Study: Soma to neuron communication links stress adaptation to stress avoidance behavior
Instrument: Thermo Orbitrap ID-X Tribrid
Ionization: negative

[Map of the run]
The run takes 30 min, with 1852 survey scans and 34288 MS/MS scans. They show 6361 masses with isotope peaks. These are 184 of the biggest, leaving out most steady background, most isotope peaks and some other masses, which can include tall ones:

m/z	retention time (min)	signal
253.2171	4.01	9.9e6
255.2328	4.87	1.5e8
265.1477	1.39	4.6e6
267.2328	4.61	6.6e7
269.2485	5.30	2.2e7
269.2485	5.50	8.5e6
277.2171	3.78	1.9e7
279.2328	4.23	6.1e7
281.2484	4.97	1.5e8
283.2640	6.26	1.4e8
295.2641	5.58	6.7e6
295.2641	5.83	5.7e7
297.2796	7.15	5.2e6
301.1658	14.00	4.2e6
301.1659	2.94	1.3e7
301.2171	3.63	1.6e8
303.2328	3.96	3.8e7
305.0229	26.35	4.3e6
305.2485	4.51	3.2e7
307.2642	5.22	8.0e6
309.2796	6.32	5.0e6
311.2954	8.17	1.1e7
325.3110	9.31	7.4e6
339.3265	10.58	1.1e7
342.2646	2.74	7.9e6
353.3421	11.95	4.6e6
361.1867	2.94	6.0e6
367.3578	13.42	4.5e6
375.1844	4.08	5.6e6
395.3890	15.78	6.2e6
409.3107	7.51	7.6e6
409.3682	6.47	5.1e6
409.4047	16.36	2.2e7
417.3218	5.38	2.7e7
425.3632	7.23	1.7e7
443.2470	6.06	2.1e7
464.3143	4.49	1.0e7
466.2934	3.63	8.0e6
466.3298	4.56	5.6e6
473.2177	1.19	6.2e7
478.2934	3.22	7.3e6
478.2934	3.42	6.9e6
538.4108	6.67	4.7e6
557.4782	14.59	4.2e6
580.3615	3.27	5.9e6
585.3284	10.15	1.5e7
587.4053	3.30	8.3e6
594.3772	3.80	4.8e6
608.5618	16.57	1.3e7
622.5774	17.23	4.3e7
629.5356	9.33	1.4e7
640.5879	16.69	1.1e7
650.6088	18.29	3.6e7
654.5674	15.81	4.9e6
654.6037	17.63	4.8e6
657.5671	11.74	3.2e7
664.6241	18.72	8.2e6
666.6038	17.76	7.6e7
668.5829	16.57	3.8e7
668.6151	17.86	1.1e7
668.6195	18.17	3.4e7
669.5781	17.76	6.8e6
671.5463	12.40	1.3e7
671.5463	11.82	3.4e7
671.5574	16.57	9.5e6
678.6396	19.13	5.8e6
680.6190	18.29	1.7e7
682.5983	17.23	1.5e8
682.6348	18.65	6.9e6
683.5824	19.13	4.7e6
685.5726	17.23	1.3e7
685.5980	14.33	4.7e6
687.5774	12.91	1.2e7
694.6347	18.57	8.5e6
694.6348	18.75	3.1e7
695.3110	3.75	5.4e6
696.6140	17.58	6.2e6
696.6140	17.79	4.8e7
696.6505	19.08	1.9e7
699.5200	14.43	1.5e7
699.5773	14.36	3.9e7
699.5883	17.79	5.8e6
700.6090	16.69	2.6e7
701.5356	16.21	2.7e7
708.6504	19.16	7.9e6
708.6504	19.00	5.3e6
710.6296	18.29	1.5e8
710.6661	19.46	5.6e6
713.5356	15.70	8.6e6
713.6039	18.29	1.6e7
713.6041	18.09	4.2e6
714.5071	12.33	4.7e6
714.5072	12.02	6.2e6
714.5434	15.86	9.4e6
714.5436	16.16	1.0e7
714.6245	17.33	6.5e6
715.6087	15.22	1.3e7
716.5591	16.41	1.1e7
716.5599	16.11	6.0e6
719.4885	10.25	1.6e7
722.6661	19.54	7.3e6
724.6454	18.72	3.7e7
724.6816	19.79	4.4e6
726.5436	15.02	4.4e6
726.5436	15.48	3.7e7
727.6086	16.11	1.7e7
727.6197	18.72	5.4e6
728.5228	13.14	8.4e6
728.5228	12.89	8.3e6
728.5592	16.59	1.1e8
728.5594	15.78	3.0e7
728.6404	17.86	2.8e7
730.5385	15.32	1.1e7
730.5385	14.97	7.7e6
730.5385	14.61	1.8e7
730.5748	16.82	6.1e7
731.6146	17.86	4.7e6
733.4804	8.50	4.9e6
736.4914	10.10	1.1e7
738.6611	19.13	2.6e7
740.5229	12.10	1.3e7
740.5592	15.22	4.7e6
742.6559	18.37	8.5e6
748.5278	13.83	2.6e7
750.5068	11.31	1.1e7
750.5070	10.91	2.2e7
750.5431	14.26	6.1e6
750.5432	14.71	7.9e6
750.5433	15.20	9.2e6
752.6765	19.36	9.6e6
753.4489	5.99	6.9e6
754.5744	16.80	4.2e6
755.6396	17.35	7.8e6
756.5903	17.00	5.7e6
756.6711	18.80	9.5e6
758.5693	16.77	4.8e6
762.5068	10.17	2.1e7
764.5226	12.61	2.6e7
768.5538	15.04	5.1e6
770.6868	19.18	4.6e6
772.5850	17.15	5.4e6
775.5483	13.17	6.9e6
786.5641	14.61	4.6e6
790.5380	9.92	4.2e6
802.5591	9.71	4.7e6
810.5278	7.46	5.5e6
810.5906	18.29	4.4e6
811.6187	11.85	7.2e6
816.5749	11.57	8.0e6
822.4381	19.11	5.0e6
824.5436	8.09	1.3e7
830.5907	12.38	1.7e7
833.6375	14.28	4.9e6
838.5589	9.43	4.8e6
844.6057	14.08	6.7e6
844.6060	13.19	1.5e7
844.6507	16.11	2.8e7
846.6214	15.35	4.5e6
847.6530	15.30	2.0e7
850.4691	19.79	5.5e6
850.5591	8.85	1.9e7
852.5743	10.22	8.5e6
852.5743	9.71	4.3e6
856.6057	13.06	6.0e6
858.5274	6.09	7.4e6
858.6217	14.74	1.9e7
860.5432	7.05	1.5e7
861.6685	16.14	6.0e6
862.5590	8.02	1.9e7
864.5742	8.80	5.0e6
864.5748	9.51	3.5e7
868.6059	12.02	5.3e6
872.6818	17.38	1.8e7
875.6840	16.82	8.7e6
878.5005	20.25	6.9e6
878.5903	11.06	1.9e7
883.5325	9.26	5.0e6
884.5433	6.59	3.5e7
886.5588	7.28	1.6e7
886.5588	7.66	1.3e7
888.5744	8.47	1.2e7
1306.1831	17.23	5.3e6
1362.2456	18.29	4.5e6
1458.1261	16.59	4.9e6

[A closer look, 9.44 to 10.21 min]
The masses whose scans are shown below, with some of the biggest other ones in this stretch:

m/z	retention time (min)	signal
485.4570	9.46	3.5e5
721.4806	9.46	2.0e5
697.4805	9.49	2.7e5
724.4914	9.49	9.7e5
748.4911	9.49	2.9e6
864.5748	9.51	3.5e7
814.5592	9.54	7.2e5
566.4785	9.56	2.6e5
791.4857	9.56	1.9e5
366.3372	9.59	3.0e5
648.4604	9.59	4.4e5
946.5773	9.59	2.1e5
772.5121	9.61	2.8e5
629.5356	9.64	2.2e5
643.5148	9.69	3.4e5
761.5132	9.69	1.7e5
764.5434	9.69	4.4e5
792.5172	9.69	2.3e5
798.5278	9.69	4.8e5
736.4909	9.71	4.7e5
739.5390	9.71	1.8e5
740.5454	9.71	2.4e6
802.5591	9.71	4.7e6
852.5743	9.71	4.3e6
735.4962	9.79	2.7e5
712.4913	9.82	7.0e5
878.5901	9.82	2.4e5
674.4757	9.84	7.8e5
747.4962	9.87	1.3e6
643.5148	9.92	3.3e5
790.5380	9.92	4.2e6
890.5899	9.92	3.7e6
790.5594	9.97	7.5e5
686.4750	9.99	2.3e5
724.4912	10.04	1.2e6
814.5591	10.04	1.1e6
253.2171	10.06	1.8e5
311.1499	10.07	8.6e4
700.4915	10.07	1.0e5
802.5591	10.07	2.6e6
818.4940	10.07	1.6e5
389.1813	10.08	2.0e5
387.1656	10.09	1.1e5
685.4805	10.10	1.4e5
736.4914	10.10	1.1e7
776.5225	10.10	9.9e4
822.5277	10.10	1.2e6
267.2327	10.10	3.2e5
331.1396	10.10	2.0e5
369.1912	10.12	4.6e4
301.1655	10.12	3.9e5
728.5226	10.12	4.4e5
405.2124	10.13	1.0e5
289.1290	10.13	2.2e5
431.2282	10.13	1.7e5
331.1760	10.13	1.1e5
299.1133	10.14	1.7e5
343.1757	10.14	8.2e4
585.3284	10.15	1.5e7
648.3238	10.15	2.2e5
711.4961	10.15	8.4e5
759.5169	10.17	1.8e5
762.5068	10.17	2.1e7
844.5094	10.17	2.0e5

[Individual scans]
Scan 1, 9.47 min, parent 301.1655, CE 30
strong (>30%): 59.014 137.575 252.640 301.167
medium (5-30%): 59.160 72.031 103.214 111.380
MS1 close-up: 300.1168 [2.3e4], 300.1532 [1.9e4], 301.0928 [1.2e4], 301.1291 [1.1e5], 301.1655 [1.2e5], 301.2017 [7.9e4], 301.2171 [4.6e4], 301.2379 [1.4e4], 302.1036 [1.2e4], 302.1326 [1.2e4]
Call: Composition C15H25O6-; not identified further. This scan alone may not settle the call. Some main peaks are unassigned, so the spectrum may be mixed. The spectrum may be mixed.

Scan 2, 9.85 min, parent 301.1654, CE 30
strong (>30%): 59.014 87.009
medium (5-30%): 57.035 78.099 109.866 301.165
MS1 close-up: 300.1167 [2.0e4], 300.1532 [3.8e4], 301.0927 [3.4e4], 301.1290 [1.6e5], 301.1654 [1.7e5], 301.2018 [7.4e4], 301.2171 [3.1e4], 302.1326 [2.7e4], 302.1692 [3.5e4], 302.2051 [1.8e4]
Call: Composition C15H25O6-; not identified further.
Peak assignments: m/z 301.165 precursor; m/z 87.009 C3H3O3-; m/z 59.014 C2H3O2-; m/z 57.035 C3H5O-

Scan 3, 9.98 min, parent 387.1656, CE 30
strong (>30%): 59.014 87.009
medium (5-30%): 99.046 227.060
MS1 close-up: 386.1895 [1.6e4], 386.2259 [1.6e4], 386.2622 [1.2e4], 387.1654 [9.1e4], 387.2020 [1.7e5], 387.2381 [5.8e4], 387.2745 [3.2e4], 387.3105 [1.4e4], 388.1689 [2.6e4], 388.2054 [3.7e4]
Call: Ion formula probably C18H27O9-. The spectrum may be mixed.
Peak assignments: m/z 99.046 C5H7O2-; m/z 87.009 C3H3O3-; m/z 59.014 C2H3O2-

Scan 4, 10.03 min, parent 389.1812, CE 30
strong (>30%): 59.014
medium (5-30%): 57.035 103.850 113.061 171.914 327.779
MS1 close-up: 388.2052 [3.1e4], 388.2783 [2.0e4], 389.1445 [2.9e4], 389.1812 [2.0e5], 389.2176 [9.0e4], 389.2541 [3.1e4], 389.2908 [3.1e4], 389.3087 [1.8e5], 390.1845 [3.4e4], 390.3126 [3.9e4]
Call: Ion formula probably C18H29O9-. The spectrum may be mixed.
Peak assignments: m/z 113.061 C6H9O2-; m/z 59.014 C2H3O2-; m/z 57.035 C3H5O-

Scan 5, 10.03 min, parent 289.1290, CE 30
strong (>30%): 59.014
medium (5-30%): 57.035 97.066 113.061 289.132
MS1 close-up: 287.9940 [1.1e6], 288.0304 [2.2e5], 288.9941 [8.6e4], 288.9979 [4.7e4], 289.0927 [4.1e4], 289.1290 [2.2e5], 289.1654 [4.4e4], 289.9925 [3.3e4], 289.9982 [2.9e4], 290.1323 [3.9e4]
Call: Ion formula probably C13H21O7-. The spectrum may be mixed.
Peak assignments: m/z 289.132 precursor; m/z 113.061 C6H9O2-; m/z 97.066 C6H9O-; m/z 59.014 C2H3O2-; m/z 57.035 C3H5O-

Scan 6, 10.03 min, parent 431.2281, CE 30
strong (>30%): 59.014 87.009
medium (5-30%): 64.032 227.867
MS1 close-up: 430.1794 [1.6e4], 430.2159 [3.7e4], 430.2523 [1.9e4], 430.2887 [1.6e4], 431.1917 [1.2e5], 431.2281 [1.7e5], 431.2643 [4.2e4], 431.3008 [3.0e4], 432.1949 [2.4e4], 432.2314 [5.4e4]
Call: Ion formula probably C21H35O9-. The spectrum may be mixed.
Peak assignments: m/z 87.009 C3H3O3-; m/z 64.032 C5H4-•; m/z 59.014 C2H3O2-

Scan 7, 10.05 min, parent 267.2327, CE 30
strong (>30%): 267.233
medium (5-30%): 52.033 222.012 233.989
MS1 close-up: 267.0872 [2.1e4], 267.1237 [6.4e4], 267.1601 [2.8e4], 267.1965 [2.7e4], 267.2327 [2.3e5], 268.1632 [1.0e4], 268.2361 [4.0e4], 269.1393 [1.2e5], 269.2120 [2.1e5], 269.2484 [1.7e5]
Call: Composition C17H31O2-; not identified further. This scan alone may not settle the call.

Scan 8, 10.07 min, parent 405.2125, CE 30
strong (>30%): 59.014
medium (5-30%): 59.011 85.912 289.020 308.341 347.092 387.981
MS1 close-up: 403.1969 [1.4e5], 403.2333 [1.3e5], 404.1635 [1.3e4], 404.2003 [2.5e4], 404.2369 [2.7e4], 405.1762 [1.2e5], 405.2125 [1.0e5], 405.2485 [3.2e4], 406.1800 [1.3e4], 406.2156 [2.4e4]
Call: Ion formula probably C19H33O9-. This scan alone may not settle the call. Some main peaks are unassigned, so the spectrum may be mixed. The spectrum may be mixed.

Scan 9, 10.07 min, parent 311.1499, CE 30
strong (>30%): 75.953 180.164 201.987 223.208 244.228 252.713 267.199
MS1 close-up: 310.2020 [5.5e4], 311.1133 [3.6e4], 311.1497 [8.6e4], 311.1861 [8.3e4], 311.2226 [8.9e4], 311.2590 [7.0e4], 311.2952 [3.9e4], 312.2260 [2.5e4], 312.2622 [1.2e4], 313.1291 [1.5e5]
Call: Ion formula probably C16H23O6-. This ion alone may not settle the call. The spectrum may be mixed.

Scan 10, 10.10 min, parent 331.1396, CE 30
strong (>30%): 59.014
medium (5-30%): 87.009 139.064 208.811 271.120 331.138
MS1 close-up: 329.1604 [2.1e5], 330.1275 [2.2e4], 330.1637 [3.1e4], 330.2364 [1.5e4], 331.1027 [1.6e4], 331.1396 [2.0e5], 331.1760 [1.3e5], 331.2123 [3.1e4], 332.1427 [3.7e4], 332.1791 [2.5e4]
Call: Composition C15H23O8-; not identified further.
Peak assignments: m/z 331.138 precursor; m/z 87.009 C3H3O3-; m/z 59.014 C2H3O2-

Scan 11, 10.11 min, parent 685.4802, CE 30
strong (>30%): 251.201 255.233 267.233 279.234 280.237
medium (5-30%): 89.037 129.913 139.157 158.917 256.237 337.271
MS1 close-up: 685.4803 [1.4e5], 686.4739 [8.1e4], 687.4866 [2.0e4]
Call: Ion C38H70O8P-, likely [M-H]- of C38H71O8P; structure open. Class: Glycerophospholipids.
Ranked candidates for C38H71O8P [M-H]-: CCCC=CCC=CCCCCCCCC(=O)OC(COC(=O)CCCCCCCCCCCCCCCC)COP(=O)(O)OCC: 0.16; CCCC=CCC=CCCCCCCCC(=O)OC(COC(=O)CCCCCCCCCCCCCCCCC)COP(=O)(O)OC: 0.09; something else: 0.75
Peak assignments: m/z 279.234 C18H31O2-; m/z 267.233 C17H31O2-; m/z 255.233 C16H31O2-; m/z 251.201 C16H27O2-

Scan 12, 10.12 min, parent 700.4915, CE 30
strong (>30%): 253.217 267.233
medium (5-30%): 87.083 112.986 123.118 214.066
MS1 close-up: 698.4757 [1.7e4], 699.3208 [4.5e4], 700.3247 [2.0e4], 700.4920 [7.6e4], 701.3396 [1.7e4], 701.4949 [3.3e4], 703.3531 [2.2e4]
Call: Ion C38H71NO8P-, likely [M-H]- of C38H72NO8P; structure open.
Peak assignments: m/z 267.233 C17H31O2-; m/z 253.217 C16H29O2-; m/z 123.118 C9H15-

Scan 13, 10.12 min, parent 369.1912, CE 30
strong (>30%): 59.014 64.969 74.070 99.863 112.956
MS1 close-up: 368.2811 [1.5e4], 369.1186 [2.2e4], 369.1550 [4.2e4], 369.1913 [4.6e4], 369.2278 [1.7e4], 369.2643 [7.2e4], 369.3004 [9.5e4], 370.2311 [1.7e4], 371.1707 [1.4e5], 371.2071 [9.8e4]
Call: Ion formula probably C19H29O7-. This ion alone may not settle the call. The spectrum may be mixed.

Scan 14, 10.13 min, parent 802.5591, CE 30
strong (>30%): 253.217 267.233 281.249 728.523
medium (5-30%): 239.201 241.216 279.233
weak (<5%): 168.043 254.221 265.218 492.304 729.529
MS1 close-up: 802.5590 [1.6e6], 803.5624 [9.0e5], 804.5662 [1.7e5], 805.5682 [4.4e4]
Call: Fragments are those of a phosphatidylcholine. Mass fits PC 16:1_17:1, C41H78NO8P, as [M+CH3COO]-.
Peak assignments: m/z 728.523 C40H75NO8P-; m/z 281.249 C18H33O2-; m/z 279.233 C18H31O2-; m/z 267.233 C17H31O2-; m/z 265.218 C17H29O2-; m/z 253.217 C16H29O2-; m/z 239.201 C15H27O2-; m/z 168.043 C4H11NO4P-

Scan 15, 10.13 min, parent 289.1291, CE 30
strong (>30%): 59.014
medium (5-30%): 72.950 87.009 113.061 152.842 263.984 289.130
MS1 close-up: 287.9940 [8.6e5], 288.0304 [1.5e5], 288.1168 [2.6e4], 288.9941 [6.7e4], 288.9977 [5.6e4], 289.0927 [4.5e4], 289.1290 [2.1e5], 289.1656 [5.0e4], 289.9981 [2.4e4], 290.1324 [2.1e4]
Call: Composition C13H21O7-; not identified further.
Peak assignments: m/z 289.130 precursor; m/z 113.061 C6H9O2-; m/z 87.009 C3H3O3-; m/z 59.014 C2H3O2-

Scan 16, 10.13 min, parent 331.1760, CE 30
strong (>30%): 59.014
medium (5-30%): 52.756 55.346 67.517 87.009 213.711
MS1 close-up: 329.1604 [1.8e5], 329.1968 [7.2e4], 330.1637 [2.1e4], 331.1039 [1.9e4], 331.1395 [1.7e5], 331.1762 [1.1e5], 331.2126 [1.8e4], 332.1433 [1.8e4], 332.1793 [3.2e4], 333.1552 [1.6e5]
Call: Ion formula probably C16H27O7-. The spectrum may be mixed.
Peak assignments: m/z 87.009 C3H3O3-; m/z 59.014 C2H3O2-

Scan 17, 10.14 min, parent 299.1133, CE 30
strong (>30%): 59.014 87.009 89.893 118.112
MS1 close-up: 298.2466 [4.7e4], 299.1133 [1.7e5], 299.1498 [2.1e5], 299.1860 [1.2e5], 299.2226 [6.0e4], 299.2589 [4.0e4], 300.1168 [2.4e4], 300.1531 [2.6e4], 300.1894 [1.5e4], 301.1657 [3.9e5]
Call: Composition C14H19O7-; not identified further.
Peak assignments: m/z 87.009 C3H3O3-; m/z 59.014 C2H3O2-

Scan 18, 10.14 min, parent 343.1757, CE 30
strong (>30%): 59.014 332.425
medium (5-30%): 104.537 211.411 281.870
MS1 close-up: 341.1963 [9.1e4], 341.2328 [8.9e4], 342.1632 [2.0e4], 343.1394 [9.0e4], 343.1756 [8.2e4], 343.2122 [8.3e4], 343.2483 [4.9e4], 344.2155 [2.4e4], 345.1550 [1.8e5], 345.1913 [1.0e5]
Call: Composition C17H27O7-; not identified further. This scan alone may not settle the call. The spectrum may be mixed.

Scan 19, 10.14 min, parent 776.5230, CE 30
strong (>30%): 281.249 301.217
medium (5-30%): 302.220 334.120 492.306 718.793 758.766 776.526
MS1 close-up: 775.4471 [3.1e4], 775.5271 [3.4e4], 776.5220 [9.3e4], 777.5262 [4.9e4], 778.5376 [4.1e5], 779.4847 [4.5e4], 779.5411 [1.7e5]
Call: Ion C44H75NO8P-, likely [M-H]- of C44H76NO8P; structure open.
Peak assignments: m/z 776.526 precursor; m/z 301.217 C20H29O2-; m/z 281.249 C18H33O2-

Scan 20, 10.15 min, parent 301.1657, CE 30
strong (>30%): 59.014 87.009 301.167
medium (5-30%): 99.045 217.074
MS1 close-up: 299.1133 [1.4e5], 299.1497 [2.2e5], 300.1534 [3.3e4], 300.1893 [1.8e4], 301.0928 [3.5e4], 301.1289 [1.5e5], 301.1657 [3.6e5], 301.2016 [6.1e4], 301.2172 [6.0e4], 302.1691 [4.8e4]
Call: Composition C15H25O6-; not identified further.
Peak assignments: m/z 301.167 precursor; m/z 99.045 C5H7O2-; m/z 87.009 C3H3O3-; m/z 59.014 C2H3O2-

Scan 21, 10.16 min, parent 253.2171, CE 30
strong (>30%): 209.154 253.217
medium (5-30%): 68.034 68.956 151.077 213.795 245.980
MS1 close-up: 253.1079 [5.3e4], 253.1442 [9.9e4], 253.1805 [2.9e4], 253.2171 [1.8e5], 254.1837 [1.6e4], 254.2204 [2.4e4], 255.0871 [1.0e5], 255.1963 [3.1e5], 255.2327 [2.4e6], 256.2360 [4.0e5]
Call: Composition C16H29O2-; not identified further. Possibly formed in the source.
Peak assignments: m/z 253.217 precursor; m/z 209.154 C13H21O2-

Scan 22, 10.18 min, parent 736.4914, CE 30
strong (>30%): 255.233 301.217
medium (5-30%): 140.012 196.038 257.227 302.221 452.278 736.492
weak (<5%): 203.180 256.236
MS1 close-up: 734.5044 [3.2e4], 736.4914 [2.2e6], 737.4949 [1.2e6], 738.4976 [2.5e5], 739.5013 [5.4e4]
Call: Fragments are those of a phosphatidylethanolamine. Mass fits PE 16:0_20:5, C41H72NO8P, as [M-H]-.
Peak assignments: m/z 736.492 precursor; m/z 452.278 C21H43NO7P-; m/z 301.217 C20H29O2-; m/z 257.227 C19H29-; m/z 255.233 C16H31O2-; m/z 196.038 C5H11NO5P-; m/z 140.012 C2H7NO4P-

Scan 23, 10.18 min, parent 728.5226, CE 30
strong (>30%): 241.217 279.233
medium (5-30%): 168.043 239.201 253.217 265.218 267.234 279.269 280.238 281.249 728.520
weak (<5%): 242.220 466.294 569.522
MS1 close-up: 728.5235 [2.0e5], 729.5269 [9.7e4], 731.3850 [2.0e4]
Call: Composition C40H75NO8P-; not identified further.
Peak assignments: m/z 728.520 precursor; m/z 466.294 C22H45NO7P-; m/z 281.249 C18H33O2-; m/z 279.269 C19H35O-; m/z 279.233 C18H31O2-; m/z 267.234 C17H31O2-; m/z 265.218 C17H29O2-; m/z 253.217 C16H29O2-; m/z 241.217 C15H29O2-; m/z 239.201 C15H27O2-; m/z 168.043 C4H11NO4P-

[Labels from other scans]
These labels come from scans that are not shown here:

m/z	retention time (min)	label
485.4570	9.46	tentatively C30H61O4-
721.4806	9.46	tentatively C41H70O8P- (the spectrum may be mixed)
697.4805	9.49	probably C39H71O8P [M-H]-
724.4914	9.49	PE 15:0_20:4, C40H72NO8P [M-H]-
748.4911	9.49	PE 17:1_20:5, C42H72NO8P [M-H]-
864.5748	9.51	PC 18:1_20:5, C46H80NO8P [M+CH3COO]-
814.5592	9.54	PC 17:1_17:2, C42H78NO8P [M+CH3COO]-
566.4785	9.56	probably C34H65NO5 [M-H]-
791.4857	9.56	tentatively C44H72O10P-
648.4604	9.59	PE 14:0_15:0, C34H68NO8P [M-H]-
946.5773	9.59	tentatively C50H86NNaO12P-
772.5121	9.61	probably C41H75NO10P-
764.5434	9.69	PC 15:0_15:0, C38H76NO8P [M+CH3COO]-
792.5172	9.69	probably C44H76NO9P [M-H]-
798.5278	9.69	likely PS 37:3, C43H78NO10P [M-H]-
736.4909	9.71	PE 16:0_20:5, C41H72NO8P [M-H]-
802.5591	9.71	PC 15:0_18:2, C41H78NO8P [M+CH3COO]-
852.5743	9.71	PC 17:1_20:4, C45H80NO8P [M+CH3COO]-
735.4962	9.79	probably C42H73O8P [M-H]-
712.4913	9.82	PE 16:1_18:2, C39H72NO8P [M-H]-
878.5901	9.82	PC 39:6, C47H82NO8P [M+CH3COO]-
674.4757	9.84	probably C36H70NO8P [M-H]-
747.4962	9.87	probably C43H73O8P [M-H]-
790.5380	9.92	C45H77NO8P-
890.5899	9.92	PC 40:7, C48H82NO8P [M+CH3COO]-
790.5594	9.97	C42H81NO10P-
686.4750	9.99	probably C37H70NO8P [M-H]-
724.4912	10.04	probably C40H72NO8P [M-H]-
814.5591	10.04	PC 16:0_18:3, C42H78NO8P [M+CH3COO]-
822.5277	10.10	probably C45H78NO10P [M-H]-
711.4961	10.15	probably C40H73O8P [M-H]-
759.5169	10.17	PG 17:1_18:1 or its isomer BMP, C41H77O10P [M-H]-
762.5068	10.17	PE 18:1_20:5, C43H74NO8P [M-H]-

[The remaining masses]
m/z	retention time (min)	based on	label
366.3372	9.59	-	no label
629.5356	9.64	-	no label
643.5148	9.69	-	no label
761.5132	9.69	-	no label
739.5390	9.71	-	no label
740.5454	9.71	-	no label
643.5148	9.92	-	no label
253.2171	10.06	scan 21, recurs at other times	C16H29O2- (perhaps background, or a peak's tail)
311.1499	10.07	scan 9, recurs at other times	tentatively C16H23O6- (the spectrum may be mixed) (perhaps background, or a peak's tail)
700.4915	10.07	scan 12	probably C38H72NO8P [M-H]-
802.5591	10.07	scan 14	PC 16:1_17:1, C41H78NO8P [M+CH3COO]-
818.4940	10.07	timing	probably [M-H+CH3COONa]- of the molecule that gives 736.4914 (PE 16:0_20:5)
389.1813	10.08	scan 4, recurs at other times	tentatively C18H29O9- (the spectrum may be mixed) (perhaps background, or a peak's tail)
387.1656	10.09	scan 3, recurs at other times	tentatively C18H27O9- (the spectrum may be mixed) (perhaps background, or a peak's tail)
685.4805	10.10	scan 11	probably C38H71O8P [M-H]-
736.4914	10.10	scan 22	PE 16:0_20:5, C41H72NO8P [M-H]-
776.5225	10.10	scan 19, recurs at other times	probably C44H76NO8P [M-H]- (perhaps background, or a peak's tail)
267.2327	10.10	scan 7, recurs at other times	probably C17H31O2- (perhaps background, or a peak's tail)
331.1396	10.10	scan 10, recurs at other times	C15H23O8- (perhaps background, or a peak's tail)
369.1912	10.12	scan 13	tentatively C19H29O7- (the spectrum may be mixed)
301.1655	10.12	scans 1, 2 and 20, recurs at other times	probably C15H25O6- (the spectrum may be mixed) (perhaps background, or a peak's tail)
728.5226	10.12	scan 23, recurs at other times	C40H75NO8P- (perhaps background, or a peak's tail)
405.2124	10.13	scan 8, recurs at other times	tentatively C19H33O9- (the spectrum may be mixed) (perhaps background, or a peak's tail)
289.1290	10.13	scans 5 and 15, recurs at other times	tentatively C13H21O7- (the spectrum may be mixed) (perhaps background, or a peak's tail)
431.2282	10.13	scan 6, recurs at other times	tentatively C21H35O9- (the spectrum may be mixed) (perhaps background, or a peak's tail)
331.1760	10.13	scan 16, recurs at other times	tentatively C16H27O7- (the spectrum may be mixed) (perhaps background, or a peak's tail)
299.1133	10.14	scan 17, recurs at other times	C14H19O7- (perhaps background, or a peak's tail)
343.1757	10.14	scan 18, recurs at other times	probably C17H27O7- (the spectrum may be mixed) (perhaps background, or a peak's tail)
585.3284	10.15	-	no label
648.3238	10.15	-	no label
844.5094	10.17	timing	probably [M-H+CH3COONa]- of the molecule that gives 762.5068 (PE 18:1_20:5)

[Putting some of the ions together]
- At 10.10 min, 2 masses probably come from one molecule, PE 16:0_20:5 (C41H72NO8P): 736.4914 [M-H]- and 818.4940 [M-H+CH3COONa]-.
- At 10.17 min, 2 masses probably come from one molecule, PE 18:1_20:5 (C43H74NO8P): 762.5068 [M-H]- and 844.5094 [M-H+CH3COONa]-.